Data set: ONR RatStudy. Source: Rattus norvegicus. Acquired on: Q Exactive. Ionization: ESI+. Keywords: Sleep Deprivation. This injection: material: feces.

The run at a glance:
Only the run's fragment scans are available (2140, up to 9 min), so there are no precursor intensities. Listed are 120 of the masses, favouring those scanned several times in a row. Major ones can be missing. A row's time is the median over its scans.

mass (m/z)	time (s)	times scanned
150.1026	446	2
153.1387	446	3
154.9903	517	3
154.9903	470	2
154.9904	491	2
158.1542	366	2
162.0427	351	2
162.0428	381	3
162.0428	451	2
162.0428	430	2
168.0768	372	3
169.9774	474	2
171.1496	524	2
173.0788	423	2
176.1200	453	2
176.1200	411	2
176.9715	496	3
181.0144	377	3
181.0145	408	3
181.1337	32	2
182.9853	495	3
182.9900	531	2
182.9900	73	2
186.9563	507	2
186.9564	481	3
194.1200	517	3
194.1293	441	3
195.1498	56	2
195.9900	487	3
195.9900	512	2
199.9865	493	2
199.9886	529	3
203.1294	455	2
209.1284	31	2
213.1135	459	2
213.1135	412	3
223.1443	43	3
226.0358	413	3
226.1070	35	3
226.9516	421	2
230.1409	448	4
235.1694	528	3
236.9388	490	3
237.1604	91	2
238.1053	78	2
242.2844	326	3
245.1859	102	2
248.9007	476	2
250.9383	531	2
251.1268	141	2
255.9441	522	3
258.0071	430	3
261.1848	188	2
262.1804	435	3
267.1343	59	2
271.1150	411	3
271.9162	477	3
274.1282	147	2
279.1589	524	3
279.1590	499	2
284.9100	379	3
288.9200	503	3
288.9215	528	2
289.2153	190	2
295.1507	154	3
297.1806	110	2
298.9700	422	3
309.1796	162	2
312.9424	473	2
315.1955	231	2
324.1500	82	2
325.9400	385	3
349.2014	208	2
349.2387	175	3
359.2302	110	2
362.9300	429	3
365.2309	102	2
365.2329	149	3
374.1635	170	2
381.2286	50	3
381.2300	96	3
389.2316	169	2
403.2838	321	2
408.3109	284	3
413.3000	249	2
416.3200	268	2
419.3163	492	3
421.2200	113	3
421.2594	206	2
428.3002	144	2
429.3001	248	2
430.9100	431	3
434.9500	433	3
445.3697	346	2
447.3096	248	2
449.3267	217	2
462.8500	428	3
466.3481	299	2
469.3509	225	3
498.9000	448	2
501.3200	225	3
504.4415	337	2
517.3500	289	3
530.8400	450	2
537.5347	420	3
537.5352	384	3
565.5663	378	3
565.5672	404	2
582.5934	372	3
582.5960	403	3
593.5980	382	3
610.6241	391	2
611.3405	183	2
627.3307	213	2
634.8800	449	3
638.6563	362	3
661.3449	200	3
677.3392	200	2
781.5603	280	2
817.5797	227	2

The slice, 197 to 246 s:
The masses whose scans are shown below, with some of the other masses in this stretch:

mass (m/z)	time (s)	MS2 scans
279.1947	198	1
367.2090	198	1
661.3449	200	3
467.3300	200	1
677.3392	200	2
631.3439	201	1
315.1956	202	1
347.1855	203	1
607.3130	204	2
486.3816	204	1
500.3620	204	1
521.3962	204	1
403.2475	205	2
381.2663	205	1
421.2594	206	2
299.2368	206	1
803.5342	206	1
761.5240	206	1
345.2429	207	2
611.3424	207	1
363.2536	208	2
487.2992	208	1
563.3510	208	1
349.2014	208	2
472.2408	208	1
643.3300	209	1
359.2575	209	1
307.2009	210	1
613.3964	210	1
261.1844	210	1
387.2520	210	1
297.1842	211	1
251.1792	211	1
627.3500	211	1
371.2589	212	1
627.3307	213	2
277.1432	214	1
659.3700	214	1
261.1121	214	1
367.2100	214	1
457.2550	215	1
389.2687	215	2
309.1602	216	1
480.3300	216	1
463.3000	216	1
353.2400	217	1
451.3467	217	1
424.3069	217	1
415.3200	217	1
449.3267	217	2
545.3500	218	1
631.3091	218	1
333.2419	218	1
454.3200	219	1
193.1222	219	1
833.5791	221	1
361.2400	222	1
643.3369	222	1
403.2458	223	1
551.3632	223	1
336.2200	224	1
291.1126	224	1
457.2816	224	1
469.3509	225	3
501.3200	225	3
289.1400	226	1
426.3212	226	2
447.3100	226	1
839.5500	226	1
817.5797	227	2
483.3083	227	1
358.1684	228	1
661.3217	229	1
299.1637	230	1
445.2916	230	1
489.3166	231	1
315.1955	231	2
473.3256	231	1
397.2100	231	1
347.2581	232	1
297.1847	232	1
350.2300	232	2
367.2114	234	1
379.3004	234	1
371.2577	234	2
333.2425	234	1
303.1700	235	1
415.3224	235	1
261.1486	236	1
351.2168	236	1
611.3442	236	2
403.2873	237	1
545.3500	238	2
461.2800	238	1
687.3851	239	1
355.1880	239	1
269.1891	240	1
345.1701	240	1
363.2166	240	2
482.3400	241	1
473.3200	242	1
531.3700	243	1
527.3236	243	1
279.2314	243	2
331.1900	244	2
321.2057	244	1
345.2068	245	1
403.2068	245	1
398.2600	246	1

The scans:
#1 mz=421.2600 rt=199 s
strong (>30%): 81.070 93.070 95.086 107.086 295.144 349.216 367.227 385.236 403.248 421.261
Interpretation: Ion C24H37O6+, likely [M+H]+ of C24H36O6; structure open. Estimated probability 0.74. Class: Steroids and steroid derivatives.
Peaks: m/z 81.070 C6H9+; m/z 93.070 C7H9+; m/z 95.086 C7H11+; m/z 107.086 C8H11+; m/z 349.216 C24H29O2+; m/z 367.227 C24H31O3+ (3 H2O lost); m/z 385.236 C24H33O4+ (2 H2O lost); m/z 403.248 C24H35O5+ (H2O lost); m/z 421.261 C24H37O6+ precursor

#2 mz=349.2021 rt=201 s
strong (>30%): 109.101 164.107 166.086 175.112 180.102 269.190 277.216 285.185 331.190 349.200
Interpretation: Ion formula C20H29O5+; adduct and structure open. Estimated probability 1.00.
Peaks: m/z 109.101 C8H13+; m/z 175.112 C12H15O+ (C8H14O4 lost); m/z 269.190 C19H25O+ (CH4O4 lost); m/z 277.216 C18H29O2+ (C2O3 lost); m/z 285.185 C19H25O2+ (CH2O2 + H2O lost); m/z 331.190 C20H27O4+ (H2O lost); m/z 349.200 C20H29O5+ precursor

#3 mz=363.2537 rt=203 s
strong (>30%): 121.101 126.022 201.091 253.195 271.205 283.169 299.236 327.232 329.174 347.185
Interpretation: Ion C22H35O4+, likely [M+H]+ of C22H34O4; structure open. Estimated probability 0.77.
Peaks: m/z 121.101 C9H13+; m/z 253.195 C19H25+; m/z 271.205 C19H27O+ (C3H8O3 lost); m/z 283.169 C19H23O2+; m/z 299.236 C21H31O+ (CH2O2 + H2O lost); m/z 327.232 C22H31O2+ (2 H2O lost)
Candidates for C22H34O4 [M+H]+, with the chance of each: CC(C(=O)O)C1CCC2C3CCC4CC(O)CCC4(C)C3C(=O)CC12C, p=0.20; CC1CCC2C3CCC(C(C)C(=O)O)C3(C)CC(=O)C23CCCC(C1)O3, p=0.07; CC1C(=O)OC2CC3C4CCC5CC(O)C(O)CC5(C)C4CCC3(C)C21, p=0.06; none of these, p=0.67

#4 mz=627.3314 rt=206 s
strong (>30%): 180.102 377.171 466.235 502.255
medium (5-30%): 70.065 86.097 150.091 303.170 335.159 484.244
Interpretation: By mass alone: 86.097 C5H12N+, 70.065 C4H8N+. Often a marker: 86.097 (leucine or isoleucine immonium), 70.065 (proline immonium); isomers are possible.

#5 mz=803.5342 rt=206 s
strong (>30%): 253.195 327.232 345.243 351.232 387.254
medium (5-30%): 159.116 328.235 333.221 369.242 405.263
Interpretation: By mass alone: 159.116 C12H15+.

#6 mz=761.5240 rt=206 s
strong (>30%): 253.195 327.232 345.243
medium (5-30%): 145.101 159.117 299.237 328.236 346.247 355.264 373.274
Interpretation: Tentative composition C44H73O10+. Estimated probability 0.78.
Peaks: m/z 145.101 C11H13+; m/z 159.117 C12H15+; m/z 253.195 C19H25+; m/z 299.237 C21H31O+; m/z 327.232 C22H31O2+; m/z 345.243 C22H33O3+; m/z 355.264 C24H35O2+; m/z 373.274 C24H37O3+

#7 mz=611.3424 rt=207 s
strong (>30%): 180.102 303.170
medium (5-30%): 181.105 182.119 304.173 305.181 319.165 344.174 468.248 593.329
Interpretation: Ion C33H47N4O7+, likely [M+H]+ of C33H46N4O7; structure open. Estimated probability 0.79. Class: Tetrapyrroles and derivatives.
Peaks: m/z 180.102 C10H14NO2+; m/z 303.170 C17H23N2O3+; m/z 305.181 C12H25N4O5+; m/z 319.165 C17H23N2O4+; m/z 468.248 C26H34N3O5+ (C7H13NO2 lost); m/z 593.329 C33H45N4O6+ (H2O lost)

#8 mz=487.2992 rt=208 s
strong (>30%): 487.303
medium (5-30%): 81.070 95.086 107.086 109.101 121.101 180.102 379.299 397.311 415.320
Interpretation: Ranked ion formulas (unconfirmed): C28H43N2O3S+ 0.21. By mass alone: 121.101 C9H13+, 109.101 C8H13+, 107.086 C8H11+, 95.086 C7H11+, 81.070 C6H9+.

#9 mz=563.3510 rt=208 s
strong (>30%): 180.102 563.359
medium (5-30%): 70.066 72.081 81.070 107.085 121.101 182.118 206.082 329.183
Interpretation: By mass alone: 121.101 C9H13+, 107.085 C8H11+, 81.070 C6H9+, 72.081 C4H10N+, 70.066 C4H8N+. Often a marker: 70.066 (proline immonium); isomers are possible.

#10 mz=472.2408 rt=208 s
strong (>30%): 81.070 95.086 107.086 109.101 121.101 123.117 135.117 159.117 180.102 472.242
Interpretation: Ion C25H34N3O6+, likely [M+H]+ of C25H33N3O6; structure open. A better scan would help confirm this. Estimated probability 0.75.
Peaks: m/z 81.070 C6H9+; m/z 95.086 C7H11+; m/z 107.086 C8H11+; m/z 109.101 C8H13+; m/z 121.101 C9H13+; m/z 123.117 C9H15+; m/z 135.117 C10H15+; m/z 159.117 C12H15+; m/z 180.102 C10H14NO2+; m/z 472.242 C25H34N3O6+ precursor

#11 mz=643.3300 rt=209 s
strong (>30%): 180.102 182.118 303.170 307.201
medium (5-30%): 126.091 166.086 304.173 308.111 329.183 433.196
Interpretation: Tentative composition C33H47N4O9+. A better scan would help confirm this. Estimated probability 0.73.
Peaks: m/z 126.091 C7H12NO+; m/z 166.086 C9H12NO2+; m/z 180.102 C10H14NO2+; m/z 182.118 C10H16NO2+; m/z 303.170 C17H23N2O3+; m/z 307.201 C17H27N2O3+

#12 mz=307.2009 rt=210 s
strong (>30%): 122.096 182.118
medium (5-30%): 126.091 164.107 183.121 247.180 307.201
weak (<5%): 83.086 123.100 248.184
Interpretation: Tentative composition C17H27N2O3+. Estimated probability 0.51.
Peaks: m/z 83.086 C6H11+; m/z 122.096 C8H12N+ (C9H15NO3 lost); m/z 126.091 C7H12NO+ (C10H15NO2 lost); m/z 164.107 C10H14NO+ (C7H13NO2 lost); m/z 182.118 C10H16NO2+ (C7H11NO lost); m/z 247.180 C15H23N2O+ (C2H4O2 lost); m/z 307.201 C17H27N2O3+ precursor

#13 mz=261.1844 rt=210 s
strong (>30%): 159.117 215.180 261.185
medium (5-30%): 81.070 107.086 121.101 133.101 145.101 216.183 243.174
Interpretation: Ion C17H25O2+, likely [M+H]+ of C17H24O2; structure open. Estimated probability 0.71.
Peaks: m/z 81.070 C6H9+ (C11H16O2 lost); m/z 107.086 C8H11+ (C9H14O2 lost); m/z 121.101 C9H13+ (C8H12O2 lost); m/z 133.101 C10H13+ (C7H12O2 lost); m/z 145.101 C11H13+ (C6H12O2 lost); m/z 159.117 C12H15+ (C5H10O2 lost); m/z 215.180 C16H23+ (CH2O2 lost); m/z 243.174 C17H23O+ (H2O lost); m/z 261.185 C17H25O2+ precursor

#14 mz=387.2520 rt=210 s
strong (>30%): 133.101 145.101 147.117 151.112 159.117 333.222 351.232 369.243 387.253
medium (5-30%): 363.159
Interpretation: Ion formula C24H35O4+; adduct and structure open. Estimated probability 1.00. Class: Steroids and steroid derivatives.
Peaks: m/z 133.101 C10H13+; m/z 145.101 C11H13+; m/z 147.117 C11H15+; m/z 151.112 C10H15O+; m/z 159.117 C12H15+; m/z 333.222 C24H29O+ (3 H2O lost); m/z 351.232 C24H31O2+ (2 H2O lost); m/z 369.243 C24H33O3+ (H2O lost); m/z 387.253 C24H35O4+ precursor

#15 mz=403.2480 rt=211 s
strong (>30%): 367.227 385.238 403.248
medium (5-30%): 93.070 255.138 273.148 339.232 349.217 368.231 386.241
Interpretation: Comes out with scan 1, and together they fit one molecule, C24H36O6, as [M+H]+ there and [M+H-H2O]+ here. That would make the ion C24H35O5+.
Peaks: m/z 93.070 C7H9+; m/z 255.138 C17H19O2+ (C7H16O3 lost); m/z 273.148 C17H21O3+ (C7H14O2 lost); m/z 339.232 C23H31O2+ (CH2O2 + H2O lost); m/z 349.217 C24H29O2+ (3 H2O lost); m/z 367.227 C24H31O3+ (2 H2O lost); m/z 385.238 C24H33O4+ (H2O lost); m/z 403.248 C24H35O5+ precursor

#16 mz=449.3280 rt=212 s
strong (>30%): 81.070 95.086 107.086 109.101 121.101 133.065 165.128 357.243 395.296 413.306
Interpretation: Ion formula C27H45O5+; adduct and structure open. Estimated probability 0.99. Class: Steroids and steroid derivatives.
Peaks: m/z 81.070 C6H9+; m/z 95.086 C7H11+; m/z 107.086 C8H11+; m/z 109.101 C8H13+; m/z 121.101 C9H13+; m/z 133.065 C9H9O+; m/z 165.128 C11H17O+; m/z 395.296 C27H39O2+ (3 H2O lost); m/z 413.306 C27H41O3+ (2 H2O lost)

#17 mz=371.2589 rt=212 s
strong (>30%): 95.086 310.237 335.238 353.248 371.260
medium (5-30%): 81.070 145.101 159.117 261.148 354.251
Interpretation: Ion formula C24H35O3+; adduct and structure open. Estimated probability 1.00. Class: Steroids and steroid derivatives.
Peaks: m/z 81.070 C6H9+; m/z 95.086 C7H11+; m/z 145.101 C11H13+; m/z 159.117 C12H15+; m/z 261.148 C16H21O3+ (C8H14 lost); m/z 335.238 C24H31O+ (2 H2O lost); m/z 353.248 C24H33O2+ (H2O lost); m/z 371.260 C24H35O3+ precursor

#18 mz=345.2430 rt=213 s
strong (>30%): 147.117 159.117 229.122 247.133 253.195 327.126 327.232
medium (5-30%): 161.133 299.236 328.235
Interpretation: Ion formula C22H33O3+; adduct and structure open. Estimated probability 0.99.
Peaks: m/z 147.117 C11H15+ (C11H18O3 lost); m/z 159.117 C12H15+ (C10H18O3 lost); m/z 161.133 C12H17+ (C10H16O3 lost); m/z 229.122 C15H17O2+ (C7H16O lost); m/z 247.133 C15H19O3+ (C7H14 lost); m/z 253.195 C19H25+ (C3H8O3 lost); m/z 299.236 C21H31O+ (CH2O2 lost); m/z 327.232 C22H31O2+ (H2O lost)

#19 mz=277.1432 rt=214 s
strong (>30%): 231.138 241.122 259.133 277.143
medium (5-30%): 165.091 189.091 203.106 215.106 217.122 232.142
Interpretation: Ion C16H21O4+, likely [M+H]+ of C16H20O4; structure open. Estimated probability 0.84.
Peaks: m/z 165.091 C10H13O2+ (C6H8O2 lost); m/z 189.091 C12H13O2+ (C4H8O2 lost); m/z 203.106 C13H15O2+ (C3H6O2 lost); m/z 215.106 C14H15O2+ (C2H6O2 lost); m/z 217.122 C14H17O2+ (C2H4O2 lost); m/z 231.138 C15H19O2+ (CH2O2 lost); m/z 241.122 C16H17O2+ (2 H2O lost); m/z 259.133 C16H19O3+ (H2O lost); m/z 277.143 C16H21O4+ precursor
Candidates, with the chance of each: CC1=C(C)C(=O)C(CCC2(C)CCC(=O)O2)=C(C)C1=O as [M+H]+, p=0.21; CC(=CCC1=C(C)C(=O)C(C)=C(C)C1=O)CCC(=O)O as [M+H]+, p=0.16; Tocopheronic acid, CC1=C(C)C(=O)C(CCC(C)(O)CCC(=O)O)=C(C)C1=O as [M+H-H2O]+, p=0.07; none of these, p=0.56

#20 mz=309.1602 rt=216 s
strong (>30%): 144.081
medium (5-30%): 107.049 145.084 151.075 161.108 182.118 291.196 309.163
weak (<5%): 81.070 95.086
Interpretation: Ion C19H21N2O2+, likely [M+H]+ of C19H20N2O2; structure open. Estimated probability 0.72.
Peaks: m/z 81.070 C6H9+; m/z 107.049 C7H7O+; m/z 144.081 C10H10N+ (C9H11NO2 lost); m/z 151.075 C9H11O2+ (C10H10N2 lost); m/z 161.108 C10H13N2+ (C9H8O2 lost); m/z 182.118 C10H16NO2+ (C9H5N lost); m/z 309.163 C19H21N2O2+ precursor

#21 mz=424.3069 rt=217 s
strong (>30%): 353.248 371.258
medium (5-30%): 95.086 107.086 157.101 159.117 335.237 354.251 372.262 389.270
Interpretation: Formula C24H38O5, ion [M+NH4]+. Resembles 3-Dehydrocholic acid (CC(CCC(=O)O)C1CCC2C3C(O)CC4CC(=O)CCC4(C)C3CC(O)C12C) but not peak for peak; possibly an isomer.
Peaks: m/z 95.086 C7H11+; m/z 107.086 C8H11+; m/z 157.101 C12H13+; m/z 159.117 C12H15+; m/z 335.237 C24H31O+; m/z 353.248 C24H33O2+; m/z 371.258 C24H35O3+ (2 H2O + NH3 lost)

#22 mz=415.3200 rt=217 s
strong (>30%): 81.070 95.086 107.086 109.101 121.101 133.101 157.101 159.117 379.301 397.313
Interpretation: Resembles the [M+H-H2O]+ spectrum of cholestan-6-oxo-3,5-diol (LMST01010126) (CC(C)CCCC(C)C1CCC2C3CC(=O)C4(O)CC(O)CCC4(C)C3CCC12C, m/z 401.3414); the precursor differs by +O -H2. Ion formula C27H43O3+. The link is tentative.
Peaks: m/z 81.070 C6H9+; m/z 95.086 C7H11+; m/z 107.086 C8H11+; m/z 109.101 C8H13+; m/z 121.101 C9H13+; m/z 133.101 C10H13+; m/z 157.101 C12H13+; m/z 159.117 C12H15+; m/z 379.301 C27H39O+ (2 H2O lost); m/z 397.313 C27H41O2+ (H2O lost)

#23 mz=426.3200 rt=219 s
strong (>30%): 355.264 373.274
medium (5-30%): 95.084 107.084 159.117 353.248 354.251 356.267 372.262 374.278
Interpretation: Tentatively Muricholic acid, CC(CCC(=O)O)C1CCC2C3C(O)C(O)C4CC(O)CCC4(C)C3CCC12C (C24H40O5, [M+NH4]+). Estimated probability 0.68. Class: Steroids and steroid derivatives. A better scan would help confirm this.
Peaks: m/z 159.117 C12H15+; m/z 355.264 C24H35O2+; m/z 373.274 C24H37O3+ (2 H2O + NH3 lost)
Candidates for C24H40O5 [M+NH4]+, with the chance of each: Muricholic acid, CC(CCC(=O)O)C1CCC2C3C(O)C(O)C4CC(O)CCC4(C)C3CCC12C, p=0.68; CC(CCC(=O)O)C1CCC2C3C(O)CC4CC(O)CCC4(C)C3C(O)CC12C, p=0.04; none of these, p=0.28

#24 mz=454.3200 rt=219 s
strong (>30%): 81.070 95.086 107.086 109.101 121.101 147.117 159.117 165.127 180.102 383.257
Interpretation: Tentative composition C25H44NO6+. Estimated probability 0.70.
Peaks: m/z 81.070 C6H9+; m/z 95.086 C7H11+; m/z 107.086 C8H11+; m/z 109.101 C8H13+; m/z 121.101 C9H13+; m/z 147.117 C11H15+; m/z 159.117 C12H15+; m/z 165.127 C11H17O+; m/z 180.102 C10H14NO2+; m/z 383.257 C25H35O3+

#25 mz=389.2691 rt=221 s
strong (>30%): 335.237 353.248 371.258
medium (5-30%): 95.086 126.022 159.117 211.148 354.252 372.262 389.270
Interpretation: Ion formula C24H37O4+; adduct and structure open. Estimated probability 1.00. Class: Steroids and steroid derivatives.
Peaks: m/z 95.086 C7H11+; m/z 159.117 C12H15+; m/z 211.148 C16H19+ (C8H18O4 lost); m/z 335.237 C24H31O+ (3 H2O lost); m/z 353.248 C24H33O2+ (2 H2O lost); m/z 371.258 C24H35O3+ (H2O lost); m/z 389.270 C24H37O4+ precursor

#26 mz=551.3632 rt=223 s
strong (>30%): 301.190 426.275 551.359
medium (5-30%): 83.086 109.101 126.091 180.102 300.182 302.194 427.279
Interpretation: Tentative composition C32H47N4O4+. Estimated probability 0.50.
Peaks: m/z 83.086 C6H11+; m/z 109.101 C8H13+; m/z 126.091 C7H12NO+; m/z 180.102 C10H14NO2+; m/z 300.182 C18H24N2O2+•; m/z 301.190 C18H25N2O2+; m/z 426.275 C25H36N3O3+ (C7H11NO lost); m/z 551.359 C32H47N4O4+ precursor

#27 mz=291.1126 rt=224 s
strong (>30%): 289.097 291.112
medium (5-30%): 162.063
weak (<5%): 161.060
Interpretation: Ranked ion formulas (unconfirmed): C18H15N2O2+ 0.83. The first would be C18H14N2O2 as [M+H]+.

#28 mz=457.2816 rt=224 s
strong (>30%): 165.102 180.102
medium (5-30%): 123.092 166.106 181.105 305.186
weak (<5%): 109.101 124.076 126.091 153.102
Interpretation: Tentative composition C25H37N4O4+. Estimated probability 0.51.
Peaks: m/z 123.092 C7H11N2+; m/z 165.102 C9H13N2O+; m/z 180.102 C10H14NO2+; m/z 305.186 C17H25N2O3+ (C8H12N2O lost)

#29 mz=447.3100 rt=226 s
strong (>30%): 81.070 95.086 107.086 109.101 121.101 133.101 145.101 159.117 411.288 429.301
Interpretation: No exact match. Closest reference: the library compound, CC(CCC(=O)O)C1CCC2C3CC(=O)C4CC(O)CCC4(C)C3CCC12C ([M+H]+ 391.2843), shifted by +56.0262 (+C3H4O). That gives C27H42O5 ([M+H]+). Treat the relationship as a lead only.
Peaks: m/z 81.070 C6H9+; m/z 95.086 C7H11+; m/z 107.086 C8H11+; m/z 109.101 C8H13+; m/z 121.101 C9H13+; m/z 133.101 C10H13+; m/z 145.101 C11H13+; m/z 159.117 C12H15+; m/z 411.288 C27H39O3+ (2 H2O lost); m/z 429.301 C27H41O4+ (H2O lost)

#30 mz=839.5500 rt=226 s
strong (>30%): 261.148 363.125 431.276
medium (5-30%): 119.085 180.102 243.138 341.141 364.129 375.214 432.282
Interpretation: By mass alone: 119.085 C9H11+.

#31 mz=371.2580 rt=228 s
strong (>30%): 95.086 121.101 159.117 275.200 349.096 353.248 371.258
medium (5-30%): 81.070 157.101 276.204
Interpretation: Ion formula C24H35O3+; adduct and structure open. Estimated probability 1.00. Class: Steroids and steroid derivatives.
Peaks: m/z 81.070 C6H9+; m/z 95.086 C7H11+; m/z 121.101 C9H13+; m/z 157.101 C12H13+; m/z 159.117 C12H15+; m/z 275.200 C18H27O2+ (C6H8O lost); m/z 353.248 C24H33O2+ (H2O lost); m/z 371.258 C24H35O3+ precursor

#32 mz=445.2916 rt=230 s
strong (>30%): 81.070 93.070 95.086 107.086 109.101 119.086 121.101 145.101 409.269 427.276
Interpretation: Ion formula C27H41O5+; adduct and structure open. Estimated probability 0.99.
Peaks: m/z 81.070 C6H9+; m/z 93.070 C7H9+; m/z 95.086 C7H11+; m/z 107.086 C8H11+; m/z 109.101 C8H13+; m/z 119.086 C9H11+; m/z 121.101 C9H13+; m/z 145.101 C11H13+

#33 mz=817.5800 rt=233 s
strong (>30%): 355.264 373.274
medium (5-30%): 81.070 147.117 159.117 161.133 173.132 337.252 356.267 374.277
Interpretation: This mass peaks at the same time as that of scan 23, and the two masses fit one molecule, C24H40O5, as [M+NH4]+ there and [2M+H]+ here. That would make the ion C48H81O10+.
Peaks: m/z 81.070 C6H9+; m/z 147.117 C11H15+; m/z 159.117 C12H15+; m/z 161.133 C12H17+; m/z 173.132 C13H17+; m/z 337.252 C24H33O+; m/z 355.264 C24H35O2+; m/z 373.274 C24H37O3+

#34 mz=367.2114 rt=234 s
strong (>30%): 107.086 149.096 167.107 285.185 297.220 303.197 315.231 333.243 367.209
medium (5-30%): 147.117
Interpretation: Ion formula C20H31O6+; adduct and structure open. Another ion of the same compound would help confirm this. Estimated probability 0.92.
Peaks: m/z 107.086 C8H11+; m/z 147.117 C11H15+; m/z 149.096 C10H13O+; m/z 167.107 C10H15O2+; m/z 285.185 C19H25O2+; m/z 303.197 C19H27O3+ (CH2O2 + H2O lost); m/z 367.209 C20H31O6+ precursor

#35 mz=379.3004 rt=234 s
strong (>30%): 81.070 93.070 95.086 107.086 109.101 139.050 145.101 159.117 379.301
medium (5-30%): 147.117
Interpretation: Ion formula C27H39O+; adduct and structure open. Estimated probability 1.00.
Peaks: m/z 81.070 C6H9+; m/z 93.070 C7H9+; m/z 95.086 C7H11+; m/z 107.086 C8H11+; m/z 109.101 C8H13+; m/z 145.101 C11H13+; m/z 147.117 C11H15+; m/z 159.117 C12H15+; m/z 379.301 C27H39O+ precursor

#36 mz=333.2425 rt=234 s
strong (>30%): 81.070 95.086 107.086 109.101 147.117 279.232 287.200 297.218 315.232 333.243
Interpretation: Ion formula C21H33O3+; adduct and structure open. Estimated probability 1.00.
Peaks: m/z 81.070 C6H9+; m/z 95.086 C7H11+; m/z 107.086 C8H11+; m/z 109.101 C8H13+; m/z 147.117 C11H15+ (C10H18O3 lost); m/z 279.232 C18H31O2+ (C3H2O lost); m/z 287.200 C19H27O2+ (C2H6O lost); m/z 315.232 C21H31O2+ (H2O lost); m/z 333.243 C21H33O3+ precursor

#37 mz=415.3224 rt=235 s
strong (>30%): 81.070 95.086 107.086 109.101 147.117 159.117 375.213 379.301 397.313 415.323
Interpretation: Level 3: related to the [M+H-H2O]+ ion of cholestan-6-oxo-3,5-diol (LMST01010126), CC(C)CCCC(C)C1CCC2C3CC(=O)C4(O)CC(O)CCC4(C)C3CCC12C, with +O -H2 (+13.9793 Da). Ion formula C27H43O3+. Most simply CH2 oxidized to a carbonyl, position undetermined. The formula is firmer than the structure.
Peaks: m/z 81.070 C6H9+; m/z 95.086 C7H11+; m/z 107.086 C8H11+; m/z 109.101 C8H13+; m/z 147.117 C11H15+; m/z 159.117 C12H15+; m/z 379.301 C27H39O+ (2 H2O lost); m/z 397.313 C27H41O2+ (H2O lost); m/z 415.323 C27H43O3+ precursor

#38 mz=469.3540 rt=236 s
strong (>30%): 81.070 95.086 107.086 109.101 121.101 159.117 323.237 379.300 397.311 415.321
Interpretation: Ion C27H49O6+, likely [M+H]+ of C27H48O6; structure open. Estimated probability 0.88. Class: Steroids and steroid derivatives.
Peaks: m/z 81.070 C6H9+; m/z 95.086 C7H11+; m/z 107.086 C8H11+; m/z 109.101 C8H13+; m/z 121.101 C9H13+; m/z 159.117 C12H15+; m/z 379.300 C27H39O+; m/z 397.311 C27H41O2+; m/z 415.321 C27H43O3+ (3 H2O lost)

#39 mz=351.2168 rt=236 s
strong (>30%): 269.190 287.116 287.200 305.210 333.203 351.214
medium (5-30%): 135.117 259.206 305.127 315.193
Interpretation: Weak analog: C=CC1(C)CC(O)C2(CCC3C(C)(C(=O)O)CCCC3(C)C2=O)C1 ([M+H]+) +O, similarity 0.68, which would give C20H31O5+. Ranked ion formulas (unconfirmed): C20H31O5+ 0.80. The first would be C20H30O5 as [M+H]+. If C20H31O5+: fragments: 305.210 C19H29O3+, 287.200 C19H27O2+, 269.190 C19H25O+, 259.206 C18H27O+, 135.117 C10H15+. Mass differences fit CH2O2 to 305.210, CH2O2 + H2O to 287.200.

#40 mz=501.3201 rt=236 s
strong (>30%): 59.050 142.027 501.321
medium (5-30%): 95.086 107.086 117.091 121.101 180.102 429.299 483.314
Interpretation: Tentative composition C30H45O6+. A better scan would help confirm this. Estimated probability 0.78.
Peaks: m/z 59.050 C3H7O+; m/z 95.086 C7H11+; m/z 107.086 C8H11+; m/z 117.091 C6H13O2+; m/z 121.101 C9H13+; m/z 142.027 C6H6O4+•; m/z 429.299 C27H41O4+ (C3H4O2 lost); m/z 501.321 C30H45O6+ precursor

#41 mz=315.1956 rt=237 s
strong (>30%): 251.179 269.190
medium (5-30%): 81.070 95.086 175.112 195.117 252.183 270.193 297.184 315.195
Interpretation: Ion formula C20H27O3+; adduct and structure open. Estimated probability 1.00.
Peaks: m/z 81.070 C6H9+; m/z 95.086 C7H11+; m/z 175.112 C12H15O+ (C8H12O2 lost); m/z 195.117 C15H15+ (C5H12O3 lost); m/z 251.179 C19H23+ (CH2O2 + H2O lost); m/z 269.190 C19H25O+ (CH2O2 lost); m/z 297.184 C20H25O2+ (H2O lost); m/z 315.195 C20H27O3+ precursor

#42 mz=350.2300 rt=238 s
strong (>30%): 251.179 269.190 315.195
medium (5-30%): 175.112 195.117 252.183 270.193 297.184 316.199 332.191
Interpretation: [M+NH4]+ of C20H28O4; a weak lead is CC(C)(O)c1ccc2c(c1)C(O)CC1C(C)(C(=O)O)CCCC21C or something close to it. Estimated probability 0.65.
Peaks: m/z 175.112 C12H15O+ (C8H17NO3 lost); m/z 251.179 C19H23+; m/z 269.190 C19H25O+; m/z 297.184 C20H25O2+ (2 H2O + NH3 lost); m/z 315.195 C20H27O3+ (H2O + NH3 lost)
Candidates for C20H28O4 [M+NH4]+, with the chance of each: CC(C)(O)c1ccc2c(c1)C(O)CC1C(C)(C(=O)O)CCCC21C, p=0.28; CC(CO)c1ccc2c(c1)C(O)CC1C(C)(C(=O)O)CCCC21C, p=0.12; 1beta,7beta-Dihydroxydehydroabietic acid, CC(C)c1ccc2c(c1)C(O)CC1C(C)(C(=O)O)CCC(O)C21C, p=0.05; CC(C)(O)c1ccc2c(c1)CCC1C(C)(C(=O)O)CCC(O)C21C, p=0.03; CC(O)(CO)c1ccc2c(c1)CCC1C(C)(C(=O)O)CCCC21C, p=0.03; none of these, p=0.49

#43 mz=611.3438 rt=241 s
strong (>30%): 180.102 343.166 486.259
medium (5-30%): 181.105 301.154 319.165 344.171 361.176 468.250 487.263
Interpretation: Ion C33H47N4O7+, likely [M+H]+ of C33H46N4O7; structure open. Estimated probability 0.97. Class: Tetrapyrroles and derivatives.
Peaks: m/z 180.102 C10H14NO2+; m/z 301.154 C17H21N2O3+; m/z 319.165 C17H23N2O4+; m/z 343.166 C19H23N2O4+; m/z 361.176 C19H25N2O5+; m/z 468.250 C26H34N3O5+ (C7H13NO2 lost); m/z 486.259 C26H36N3O6+ (C7H11NO lost)

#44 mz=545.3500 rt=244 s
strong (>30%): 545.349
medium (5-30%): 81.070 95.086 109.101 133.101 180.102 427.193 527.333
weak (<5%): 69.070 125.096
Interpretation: Tentative composition C32H49O7+. A better scan would help confirm this. Estimated probability 0.75.
Peaks: m/z 69.070 C5H9+; m/z 81.070 C6H9+; m/z 95.086 C7H11+; m/z 109.101 C8H13+; m/z 125.096 C8H13O+; m/z 133.101 C10H13+; m/z 545.349 C32H49O7+ precursor

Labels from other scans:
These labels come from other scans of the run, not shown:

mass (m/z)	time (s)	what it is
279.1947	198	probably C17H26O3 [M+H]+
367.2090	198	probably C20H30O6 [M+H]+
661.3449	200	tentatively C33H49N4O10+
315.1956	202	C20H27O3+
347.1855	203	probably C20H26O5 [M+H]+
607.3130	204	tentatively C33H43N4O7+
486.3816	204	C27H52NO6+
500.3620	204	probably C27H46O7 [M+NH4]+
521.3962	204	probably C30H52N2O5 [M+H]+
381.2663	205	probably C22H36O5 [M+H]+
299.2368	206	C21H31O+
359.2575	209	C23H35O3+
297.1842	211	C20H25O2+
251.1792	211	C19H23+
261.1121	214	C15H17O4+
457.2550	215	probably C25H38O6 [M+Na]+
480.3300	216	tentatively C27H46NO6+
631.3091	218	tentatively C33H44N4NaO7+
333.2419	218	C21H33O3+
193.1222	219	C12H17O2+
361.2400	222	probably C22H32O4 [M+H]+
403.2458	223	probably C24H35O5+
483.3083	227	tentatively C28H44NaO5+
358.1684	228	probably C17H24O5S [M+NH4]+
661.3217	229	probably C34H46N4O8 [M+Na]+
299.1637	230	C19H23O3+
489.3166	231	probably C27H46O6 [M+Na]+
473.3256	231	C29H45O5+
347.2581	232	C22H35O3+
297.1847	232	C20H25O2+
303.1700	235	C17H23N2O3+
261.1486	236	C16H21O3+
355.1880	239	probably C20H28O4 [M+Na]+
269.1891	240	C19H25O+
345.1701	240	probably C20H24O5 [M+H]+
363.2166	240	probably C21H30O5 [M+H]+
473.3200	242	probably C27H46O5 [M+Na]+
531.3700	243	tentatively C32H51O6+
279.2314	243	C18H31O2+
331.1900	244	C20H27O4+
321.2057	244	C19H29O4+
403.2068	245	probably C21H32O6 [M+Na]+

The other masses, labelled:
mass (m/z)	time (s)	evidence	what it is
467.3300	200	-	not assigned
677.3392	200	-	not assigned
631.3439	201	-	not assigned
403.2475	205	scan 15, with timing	probably [M+H-H2O]+ of the molecule that gives 421.2594 (C24H36O6)
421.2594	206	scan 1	probably C24H36O6 [M+H]+
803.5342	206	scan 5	not assigned
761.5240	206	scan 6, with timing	probably [2M+H]+ of the molecule that gives 381.2663 (C22H36O5)
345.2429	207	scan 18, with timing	probably [M+H-2H2O]+ of the molecule that gives 381.2663 (C22H36O5)
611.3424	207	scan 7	probably C33H46N4O7 [M+H]+
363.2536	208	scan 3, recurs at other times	probably C22H34O4 [M+H]+ (perhaps background, or a peak's tail)
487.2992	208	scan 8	not assigned
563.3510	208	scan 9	not assigned
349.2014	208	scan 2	C20H29O5+
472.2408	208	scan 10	probably C25H33N3O6 [M+H]+
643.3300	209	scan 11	tentatively C33H47N4O9+
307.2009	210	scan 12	tentatively C17H27N2O3+
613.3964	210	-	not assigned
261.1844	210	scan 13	probably C17H24O2 [M+H]+
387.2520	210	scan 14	C24H35O4+
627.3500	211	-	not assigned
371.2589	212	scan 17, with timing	probably [M+H-2H2O]+ of the molecule that gives 424.3069 (tentatively 3-Dehydrocholic acid or an isomer)
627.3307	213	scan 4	not assigned
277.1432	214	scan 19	probably C16H20O4 [M+H]+
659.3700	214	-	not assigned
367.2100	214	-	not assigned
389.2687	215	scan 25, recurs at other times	C24H37O4+ (perhaps background, or a peak's tail)
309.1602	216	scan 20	probably C19H20N2O2 [M+H]+
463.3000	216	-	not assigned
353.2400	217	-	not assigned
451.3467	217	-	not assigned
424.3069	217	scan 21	tentatively 3-Dehydrocholic acid or an isomer, C24H38O5 [M+NH4]+
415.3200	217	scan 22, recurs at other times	C27H43O3+ (perhaps background, or a peak's tail)
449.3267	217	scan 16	C27H45O5+
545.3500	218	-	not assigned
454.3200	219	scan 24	tentatively C25H44NO6+
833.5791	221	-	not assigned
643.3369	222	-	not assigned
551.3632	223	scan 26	tentatively C32H47N4O4+
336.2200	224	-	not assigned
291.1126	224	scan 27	not assigned
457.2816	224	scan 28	tentatively C25H37N4O4+
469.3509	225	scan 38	probably C27H48O6 [M+H]+
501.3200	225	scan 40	tentatively C30H45O6+
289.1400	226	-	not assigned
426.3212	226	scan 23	tentatively Muricholic acid, C24H40O5 [M+NH4]+
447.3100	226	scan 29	probably C27H42O5 [M+H]+
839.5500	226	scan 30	not assigned
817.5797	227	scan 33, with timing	probably [2M+H]+ of the molecule that gives 426.3212 (tentatively Muricholic acid)
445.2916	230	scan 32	C27H41O5+
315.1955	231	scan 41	C20H27O3+
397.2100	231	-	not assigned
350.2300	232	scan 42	tentatively CC(C)(O)c1ccc2c(c1)C(O)CC1C(C)(C(=O)O)CCCC21C or an isomer, C20H28O4 [M+NH4]+
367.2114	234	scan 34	probably C20H31O6+
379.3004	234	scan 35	C27H39O+
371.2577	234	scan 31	C24H35O3+
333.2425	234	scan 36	C21H33O3+
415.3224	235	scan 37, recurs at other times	C27H43O3+ (perhaps background, or a peak's tail)
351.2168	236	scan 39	not assigned
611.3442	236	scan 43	probably C33H46N4O7 [M+H]+
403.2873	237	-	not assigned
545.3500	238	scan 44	tentatively C32H49O7+
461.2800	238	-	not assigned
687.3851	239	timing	probably [2M+Na]+ of the molecule that gives 355.1880 (C20H28O4)
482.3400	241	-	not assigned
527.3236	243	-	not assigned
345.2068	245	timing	probably [M+H-H2O]+ of the molecule that gives 363.2166 (C21H30O5)
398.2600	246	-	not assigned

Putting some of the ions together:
- At 205 s, 3 masses probably come from one molecule, C22H36O5: 381.2663 [M+H]+, 345.2429 [M+H-2H2O]+ and 761.5240 [2M+H]+.
- At 206 s, 2 masses probably come from one molecule, C24H36O6: 421.2594 [M+H]+ and 403.2475 [M+H-H2O]+.
- At 217 s, 2 masses probably come from one molecule, tentatively 3-Dehydrocholic acid or an isomer (C24H38O5): 424.3069 [M+NH4]+ and 371.2589 [M+H-2H2O]+.
- At 226 s, 2 masses probably come from one molecule, tentatively Muricholic acid (C24H40O5): 426.3212 [M+NH4]+ and 817.5797 [2M+H]+.
- At 239 s, 2 masses probably come from one molecule, C20H28O4: 355.1880 [M+Na]+ and 687.3851 [2M+Na]+.
- At 240 s, 2 masses probably come from one molecule, C21H30O5: 363.2166 [M+H]+ and 345.2068 [M+H-H2O]+.